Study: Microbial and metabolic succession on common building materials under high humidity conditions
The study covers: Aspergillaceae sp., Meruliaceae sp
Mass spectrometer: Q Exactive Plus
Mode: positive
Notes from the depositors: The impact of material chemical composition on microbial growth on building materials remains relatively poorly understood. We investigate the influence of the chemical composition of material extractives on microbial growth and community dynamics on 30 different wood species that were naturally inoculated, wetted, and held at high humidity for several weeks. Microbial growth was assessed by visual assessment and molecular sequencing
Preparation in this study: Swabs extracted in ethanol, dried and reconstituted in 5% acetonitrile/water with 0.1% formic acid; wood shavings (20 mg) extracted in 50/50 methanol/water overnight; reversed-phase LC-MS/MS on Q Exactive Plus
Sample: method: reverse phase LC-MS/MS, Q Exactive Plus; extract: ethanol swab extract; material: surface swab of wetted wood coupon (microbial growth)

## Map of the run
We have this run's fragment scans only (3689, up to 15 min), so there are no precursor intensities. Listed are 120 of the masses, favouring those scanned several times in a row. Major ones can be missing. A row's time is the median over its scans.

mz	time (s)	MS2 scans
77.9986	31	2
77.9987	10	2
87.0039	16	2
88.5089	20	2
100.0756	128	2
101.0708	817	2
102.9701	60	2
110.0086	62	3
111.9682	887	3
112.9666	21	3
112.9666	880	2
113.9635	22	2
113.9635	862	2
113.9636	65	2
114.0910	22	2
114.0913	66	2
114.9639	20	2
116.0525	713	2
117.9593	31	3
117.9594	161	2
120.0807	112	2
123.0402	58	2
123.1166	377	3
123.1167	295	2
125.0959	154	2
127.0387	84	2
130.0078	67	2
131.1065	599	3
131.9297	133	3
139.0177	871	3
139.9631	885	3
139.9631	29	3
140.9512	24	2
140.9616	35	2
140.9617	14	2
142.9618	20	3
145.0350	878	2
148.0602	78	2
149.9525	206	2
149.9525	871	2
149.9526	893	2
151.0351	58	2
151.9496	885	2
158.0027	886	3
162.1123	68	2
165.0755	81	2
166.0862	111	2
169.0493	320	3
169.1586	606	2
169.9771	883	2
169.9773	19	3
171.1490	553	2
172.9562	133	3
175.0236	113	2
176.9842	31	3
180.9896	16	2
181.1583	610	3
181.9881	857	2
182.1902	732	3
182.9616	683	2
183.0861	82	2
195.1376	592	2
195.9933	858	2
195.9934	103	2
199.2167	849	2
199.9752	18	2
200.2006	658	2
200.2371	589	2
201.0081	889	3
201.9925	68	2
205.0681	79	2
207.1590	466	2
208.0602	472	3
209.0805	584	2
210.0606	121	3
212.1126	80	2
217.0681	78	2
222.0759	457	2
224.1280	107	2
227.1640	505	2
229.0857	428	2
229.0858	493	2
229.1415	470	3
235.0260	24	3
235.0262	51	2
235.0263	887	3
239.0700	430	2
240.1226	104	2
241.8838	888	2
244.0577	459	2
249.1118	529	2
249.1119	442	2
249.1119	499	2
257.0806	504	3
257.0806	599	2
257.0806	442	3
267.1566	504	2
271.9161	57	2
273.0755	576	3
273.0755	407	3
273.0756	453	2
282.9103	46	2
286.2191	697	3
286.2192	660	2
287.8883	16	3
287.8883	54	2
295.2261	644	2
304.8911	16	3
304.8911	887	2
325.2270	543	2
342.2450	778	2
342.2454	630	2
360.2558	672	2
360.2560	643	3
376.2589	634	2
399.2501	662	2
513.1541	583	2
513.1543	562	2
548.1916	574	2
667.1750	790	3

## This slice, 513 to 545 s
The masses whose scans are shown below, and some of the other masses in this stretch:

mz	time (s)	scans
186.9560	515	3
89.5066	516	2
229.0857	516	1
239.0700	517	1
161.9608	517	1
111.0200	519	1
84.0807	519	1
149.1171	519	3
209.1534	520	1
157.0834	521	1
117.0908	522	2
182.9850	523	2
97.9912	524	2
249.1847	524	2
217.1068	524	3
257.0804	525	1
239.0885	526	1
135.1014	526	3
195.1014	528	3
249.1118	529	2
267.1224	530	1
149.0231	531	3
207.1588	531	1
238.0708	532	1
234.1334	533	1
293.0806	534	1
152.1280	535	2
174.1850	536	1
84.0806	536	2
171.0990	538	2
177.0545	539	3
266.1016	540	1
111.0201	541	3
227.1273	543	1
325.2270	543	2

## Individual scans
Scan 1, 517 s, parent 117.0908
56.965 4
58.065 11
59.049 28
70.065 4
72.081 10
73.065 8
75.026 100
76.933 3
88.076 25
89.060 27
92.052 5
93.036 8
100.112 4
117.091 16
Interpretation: The ion is C6H13O2+. A better scan would help confirm this. Much of the strong signal is not assigned to this ion.

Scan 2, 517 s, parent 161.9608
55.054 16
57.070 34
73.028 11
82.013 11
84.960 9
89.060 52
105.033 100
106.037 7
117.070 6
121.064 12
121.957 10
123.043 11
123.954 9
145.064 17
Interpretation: Unassigned.

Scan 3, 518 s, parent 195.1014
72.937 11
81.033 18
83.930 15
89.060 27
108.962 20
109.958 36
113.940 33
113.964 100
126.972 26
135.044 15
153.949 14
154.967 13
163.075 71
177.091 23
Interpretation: Ion C11H15O3+, likely [M+H]+ of C11H14O3; structure open. Much of the strong signal is not assigned to this ion.

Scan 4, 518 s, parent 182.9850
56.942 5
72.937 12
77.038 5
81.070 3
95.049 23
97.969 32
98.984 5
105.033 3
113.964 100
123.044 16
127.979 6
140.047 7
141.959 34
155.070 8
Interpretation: Likely inorganic or metal-containing ion. Estimated probability 0.80.

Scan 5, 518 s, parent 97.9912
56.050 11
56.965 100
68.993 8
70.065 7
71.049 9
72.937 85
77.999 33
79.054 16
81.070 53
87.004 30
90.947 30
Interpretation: Unknown.

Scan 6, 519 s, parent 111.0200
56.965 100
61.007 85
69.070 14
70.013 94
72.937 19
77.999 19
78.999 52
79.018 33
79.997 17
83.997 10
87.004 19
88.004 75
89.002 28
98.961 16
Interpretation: No confident match or formula.

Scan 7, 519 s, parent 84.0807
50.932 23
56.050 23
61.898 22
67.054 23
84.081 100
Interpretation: Ion C5H10N+, likely [M+H]+ of C5H9N; structure open. Estimated probability 0.88.
Chance of each structure for C5H9N [M+H]+: 14% Tetrahydropyridine, C1=CNCCC1; 5% 2,4-dimethyl-1,2-dihydroazete, CC1=CC(C)N1; 4% 2-methyl-1-pyrroline, CC1=NCCC1; 77% other
Peak formulas, by exact mass: 56.050 C3H6N+ (C2H4 lost); 67.054 C5H7+ (NH3 lost); 84.081 precursor

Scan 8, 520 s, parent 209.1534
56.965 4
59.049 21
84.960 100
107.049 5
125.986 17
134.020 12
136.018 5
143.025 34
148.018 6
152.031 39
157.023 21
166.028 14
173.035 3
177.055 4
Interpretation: The ion is C13H21O2+. A better scan would help confirm this. Much of the strong signal is not assigned to this ion.

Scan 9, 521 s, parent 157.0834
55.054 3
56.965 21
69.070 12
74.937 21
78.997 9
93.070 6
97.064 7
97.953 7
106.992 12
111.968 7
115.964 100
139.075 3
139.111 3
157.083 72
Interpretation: The ion is C6H14NaO3+. Another ion of the same compound would help confirm this. Much of the strong signal is not assigned to this ion.

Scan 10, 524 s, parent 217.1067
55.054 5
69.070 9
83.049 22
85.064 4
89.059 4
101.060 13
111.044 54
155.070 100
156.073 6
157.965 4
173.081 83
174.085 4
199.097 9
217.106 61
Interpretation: The ion is C10H17O5+. Estimated probability 0.99.
Peak formulas, by exact mass: 55.054 C4H7+; 69.070 C5H9+; 83.049 C5H7O+; 85.064 C5H9O+; 89.059 C4H9O2+; 101.060 C5H9O2+; 111.044 C6H7O2+; 155.070 C8H11O3+ (C2H6O2 lost); 173.081 C8H13O4+ (C2H4O lost); 199.097 C10H15O4+ (H2O lost); 217.106 precursor

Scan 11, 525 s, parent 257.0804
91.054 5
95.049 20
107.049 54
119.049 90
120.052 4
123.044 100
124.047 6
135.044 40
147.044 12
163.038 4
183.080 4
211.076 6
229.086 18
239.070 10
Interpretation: Ion C15H13O4+, likely [M+H]+ of C15H12O4; structure open. Estimated probability 0.99.
Peak formulas, by exact mass: 91.054 C7H7+; 95.049 C6H7O+; 107.049 C7H7O+; 119.049 C8H7O+; 123.044 C7H7O2+; 135.044 C8H7O2+; 147.044 C9H7O2+; 163.038 C9H7O3+ (C6H6O lost); 211.076 C14H11O2+ (CH2O2 lost); 229.086 C14H13O3+ (CO lost); 239.070 C15H11O3+ (H2O lost)

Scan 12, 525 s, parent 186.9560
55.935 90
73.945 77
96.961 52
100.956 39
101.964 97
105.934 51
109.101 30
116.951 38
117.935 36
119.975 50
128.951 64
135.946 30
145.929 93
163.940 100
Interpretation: Likely inorganic or metal-containing ion. Estimated probability 0.80.

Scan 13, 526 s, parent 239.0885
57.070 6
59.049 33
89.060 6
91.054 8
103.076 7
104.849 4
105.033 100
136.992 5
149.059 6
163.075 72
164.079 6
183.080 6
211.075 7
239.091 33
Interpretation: Tentatively Lactone G (AA-DEG), O=C1CCCCC(=O)OCCOCCO1 (C10H16O5, [M+Na]+). Another ion of the same compound would help confirm this. Estimated probability 0.58.
Peak formulas, by exact mass: 57.070 C4H9+; 59.049 C3H7O+; 89.060 C4H9O2+; 91.054 C7H7+; 103.076 C5H11O2+; 105.033 C7H5O+; 149.059 C9H9O2+; 163.075 C10H11O2+; 239.091 precursor

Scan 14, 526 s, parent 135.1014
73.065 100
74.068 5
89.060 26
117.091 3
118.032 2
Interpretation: The ion is C6H15O3+. Estimated probability 1.00. Likely class: Organooxygen compounds.
Peak formulas, by exact mass: 73.065 C4H9O+ (C2H6O2 lost); 89.060 C4H9O2+ (C2H6O lost)

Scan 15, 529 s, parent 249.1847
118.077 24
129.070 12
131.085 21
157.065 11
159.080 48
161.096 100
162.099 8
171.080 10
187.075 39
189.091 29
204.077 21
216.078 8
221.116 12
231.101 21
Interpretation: Tentative composition C16H25O2+. This spectrum alone may not be enough to confirm it.

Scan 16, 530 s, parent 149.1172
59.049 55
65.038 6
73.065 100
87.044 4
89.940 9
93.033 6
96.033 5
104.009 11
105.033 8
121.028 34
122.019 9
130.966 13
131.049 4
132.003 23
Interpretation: Ion C7H17O3+, likely [M+H]+ of C7H16O3; structure open. Estimated probability 0.97. Likely class: Organooxygen compounds.
Peak formulas, by exact mass: 59.049 C3H7O+ (C4H10O2 lost); 65.038 C5H5+; 73.065 C4H9O+ (C3H8O2 lost)

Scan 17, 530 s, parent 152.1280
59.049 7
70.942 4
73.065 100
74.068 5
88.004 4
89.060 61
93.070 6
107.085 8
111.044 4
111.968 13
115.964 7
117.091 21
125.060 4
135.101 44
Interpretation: Tentatively 2-(2-Ethoxyethoxy)ethanol, CCOCCOCCO (C6H14O3, [M+NH4]+). Estimated probability 0.54. Likely class: Organooxygen compounds.
Chance of each structure for C6H14O3 [M+NH4]+: 54% 2-(2-Ethoxyethoxy)ethanol, CCOCCOCCO; 46% other
Peak formulas, by exact mass: 59.049 C3H7O+; 73.065 C4H9O+; 89.060 C4H9O2+; 117.091 C6H13O2+ (H2O + NH3 lost); 135.101 C6H15O3+ (NH3 lost)

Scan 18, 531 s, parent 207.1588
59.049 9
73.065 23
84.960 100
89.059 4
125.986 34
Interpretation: Ion C10H23O4+, likely [M+H]+ of C10H22O4; structure open. Much of the strong signal is not assigned to this ion.

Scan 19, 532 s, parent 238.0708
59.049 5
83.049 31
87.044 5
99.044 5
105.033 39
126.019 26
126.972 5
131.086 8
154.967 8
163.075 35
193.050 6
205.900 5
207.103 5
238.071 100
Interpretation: Ion C11H12NO5+, likely [M+H]+ of C11H11NO5; structure open. Estimated probability 0.92.
Peak formulas, by exact mass: 59.049 C3H7O+; 83.049 C5H7O+; 87.044 C4H7O2+; 99.044 C5H7O2+; 105.033 C7H5O+; 126.019 C5H4NO3+; 131.086 C10H11+; 163.075 C10H11O2+ (CHNO3 lost); 193.050 C10H9O4+ (CH3NO lost); 238.071 precursor

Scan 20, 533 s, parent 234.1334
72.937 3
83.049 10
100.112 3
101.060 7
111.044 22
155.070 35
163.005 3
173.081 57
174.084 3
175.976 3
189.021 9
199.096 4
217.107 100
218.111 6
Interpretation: The ion is C10H20NO5+. Estimated probability 1.00.
Peak formulas, by exact mass: 83.049 C5H7O+; 101.060 C5H9O2+; 111.044 C6H7O2+; 155.070 C8H11O3+; 173.081 C8H13O4+ (C2H7NO lost); 217.107 C10H17O5+ (NH3 lost)

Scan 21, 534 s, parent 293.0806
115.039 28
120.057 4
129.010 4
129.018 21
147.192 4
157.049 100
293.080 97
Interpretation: Formula only (level 4): C18H12O4, [M+H]+.
Peak formulas, by exact mass: 129.018 C5H5O4+; 293.080 precursor

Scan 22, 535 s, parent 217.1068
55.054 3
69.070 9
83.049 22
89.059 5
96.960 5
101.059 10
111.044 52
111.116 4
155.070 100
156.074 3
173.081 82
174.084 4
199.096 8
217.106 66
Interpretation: The ion is C10H17O5+. Estimated probability 0.99.
Peak formulas, by exact mass: 69.070 C5H9+; 83.049 C5H7O+; 89.059 C4H9O2+; 101.059 C5H9O2+; 111.044 C6H7O2+; 111.116 C8H15+; 155.070 C8H11O3+ (C2H6O2 lost); 173.081 C8H13O4+ (C2H4O lost); 199.096 C10H15O4+ (H2O lost); 217.106 precursor

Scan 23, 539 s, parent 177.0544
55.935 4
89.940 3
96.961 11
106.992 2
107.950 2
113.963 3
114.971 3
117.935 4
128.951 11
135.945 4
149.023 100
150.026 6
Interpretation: Tentatively Monoethyl phthalate, CCOC(=O)c1ccccc1C(=O)O (C10H10O4, [M+H-H2O]+). Estimated probability 0.52.
Chance of each structure for C10H10O4 [M+H-H2O]+: 52% Monoethyl phthalate, CCOC(=O)c1ccccc1C(=O)O; 48% other
Peak formulas, by exact mass: 149.023 C8H5O3+ (C2H4 lost)

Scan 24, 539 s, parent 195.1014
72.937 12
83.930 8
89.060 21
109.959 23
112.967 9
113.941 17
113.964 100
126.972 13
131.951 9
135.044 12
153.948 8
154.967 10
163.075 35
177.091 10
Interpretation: Ion C11H15O3+, likely [M+H]+ of C11H14O3; structure open. Much of the strong signal is not assigned to this ion.

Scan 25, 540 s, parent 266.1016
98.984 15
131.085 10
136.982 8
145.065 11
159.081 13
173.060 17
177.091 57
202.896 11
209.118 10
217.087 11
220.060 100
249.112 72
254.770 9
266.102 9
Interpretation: Mass differences fit C2H6O to 220.060. Small ions: 131.085 C10H11+.

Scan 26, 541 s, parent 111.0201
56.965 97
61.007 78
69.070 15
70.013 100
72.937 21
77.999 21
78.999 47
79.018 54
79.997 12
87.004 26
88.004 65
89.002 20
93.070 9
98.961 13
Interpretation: Unassigned.

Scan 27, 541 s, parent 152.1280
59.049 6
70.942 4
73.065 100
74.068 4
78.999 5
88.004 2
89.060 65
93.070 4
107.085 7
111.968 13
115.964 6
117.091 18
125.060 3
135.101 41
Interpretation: Tentatively 2-(2-Ethoxyethoxy)ethanol, CCOCCOCCO (C6H14O3, [M+NH4]+). Estimated probability 0.54. Likely class: Organooxygen compounds.
Chance of each structure for C6H14O3 [M+NH4]+: 54% 2-(2-Ethoxyethoxy)ethanol, CCOCCOCCO; 46% other
Peak formulas, by exact mass: 59.049 C3H7O+; 73.065 C4H9O+; 89.060 C4H9O2+; 117.091 C6H13O2+ (H2O + NH3 lost); 135.101 C6H15O3+ (NH3 lost)

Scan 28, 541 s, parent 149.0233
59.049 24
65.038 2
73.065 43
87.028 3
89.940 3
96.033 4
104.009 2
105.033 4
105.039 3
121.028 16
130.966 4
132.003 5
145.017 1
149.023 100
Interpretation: The ion is C8H5O3+. A better scan would help confirm this.

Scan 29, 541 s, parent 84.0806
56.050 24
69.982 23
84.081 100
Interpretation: The ion is C5H10N+. A better scan would help confirm this. Estimated probability 0.98.
Chance of each structure for C5H9N [M+H]+: 14% Pentanenitrile, CCCCC#N; 3% 2-Methylbutyronitrile, CCC(C)C#N; 83% other
Peak formulas, by exact mass: 56.050 C3H6N+ (C2H4 lost); 84.081 precursor

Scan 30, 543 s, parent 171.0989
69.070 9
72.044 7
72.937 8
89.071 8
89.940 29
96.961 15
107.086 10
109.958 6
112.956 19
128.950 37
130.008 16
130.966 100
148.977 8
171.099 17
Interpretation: The ion is C7H16NaO3+. Another ion of the same compound would help confirm this. Much of the strong signal is not assigned to this ion.

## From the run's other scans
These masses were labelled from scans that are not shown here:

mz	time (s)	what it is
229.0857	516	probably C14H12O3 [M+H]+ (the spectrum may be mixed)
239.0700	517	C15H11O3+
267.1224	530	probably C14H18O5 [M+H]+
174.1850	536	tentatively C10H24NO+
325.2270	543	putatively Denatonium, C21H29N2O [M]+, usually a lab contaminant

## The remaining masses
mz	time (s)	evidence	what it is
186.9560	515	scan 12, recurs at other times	probably an inorganic or metal-containing ion (perhaps background, or a peak's tail)
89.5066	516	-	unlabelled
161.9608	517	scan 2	unlabelled
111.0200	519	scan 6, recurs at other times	unlabelled (perhaps background, or a peak's tail)
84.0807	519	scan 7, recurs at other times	probably C5H9N [M+H]+ (perhaps background, or a peak's tail)
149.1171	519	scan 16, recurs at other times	probably C7H16O3 [M+H]+ (perhaps background, or a peak's tail)
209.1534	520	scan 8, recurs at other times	probably C13H21O2+ (the spectrum may be mixed) (perhaps background, or a peak's tail)
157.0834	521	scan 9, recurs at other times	probably C6H14NaO3+ (the spectrum may be mixed) (perhaps background, or a peak's tail)
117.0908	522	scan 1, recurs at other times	probably C6H13O2+ (the spectrum may be mixed) (perhaps background, or a peak's tail)
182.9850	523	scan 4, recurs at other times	probably an inorganic or metal-containing ion (perhaps background, or a peak's tail)
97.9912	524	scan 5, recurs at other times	unlabelled (perhaps background, or a peak's tail)
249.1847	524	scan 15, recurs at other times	tentatively C16H25O2+ (perhaps background, or a peak's tail)
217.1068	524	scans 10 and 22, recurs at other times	C10H17O5+ (perhaps background, or a peak's tail)
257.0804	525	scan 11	probably C15H12O4 [M+H]+
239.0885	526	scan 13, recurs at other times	tentatively Lactone G (AA-DEG), C10H16O5 [M+Na]+, usually a lab contaminant (perhaps background, or a peak's tail)
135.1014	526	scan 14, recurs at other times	C6H15O3+ (perhaps background, or a peak's tail)
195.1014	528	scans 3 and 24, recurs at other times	probably C11H14O3 [M+H]+ (the spectrum may be mixed) (perhaps background, or a peak's tail)
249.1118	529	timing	probably [M+H-H2O]+ of the molecule that gives 267.1224 (C14H18O5)
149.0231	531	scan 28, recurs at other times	probably C8H5O3+ (perhaps background, or a peak's tail)
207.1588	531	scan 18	probably C10H22O4 [M+H]+ (the spectrum may be mixed)
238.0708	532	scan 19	probably C11H11NO5 [M+H]+
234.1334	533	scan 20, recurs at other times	C10H20NO5+ (perhaps background, or a peak's tail)
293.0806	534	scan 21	probably C18H12O4 [M+H]+
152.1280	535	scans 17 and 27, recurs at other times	tentatively 2-(2-Ethoxyethoxy)ethanol, C6H14O3 [M+NH4]+, usually a lab contaminant (perhaps background, or a peak's tail)
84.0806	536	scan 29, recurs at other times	probably C5H10N+ (perhaps background, or a peak's tail)
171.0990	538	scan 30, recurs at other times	probably C7H16NaO3+ (the spectrum may be mixed) (perhaps background, or a peak's tail)
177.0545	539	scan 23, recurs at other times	tentatively Monoethyl phthalate, C10H10O4 [M+H-H2O]+, usually a lab contaminant (perhaps background, or a peak's tail)
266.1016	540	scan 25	unlabelled
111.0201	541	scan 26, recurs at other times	unlabelled (perhaps background, or a peak's tail)
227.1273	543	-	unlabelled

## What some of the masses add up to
- At 530 s, 2 masses probably come from one molecule, C14H18O5: 267.1224 [M+H]+ and 249.1118 [M+H-H2O]+.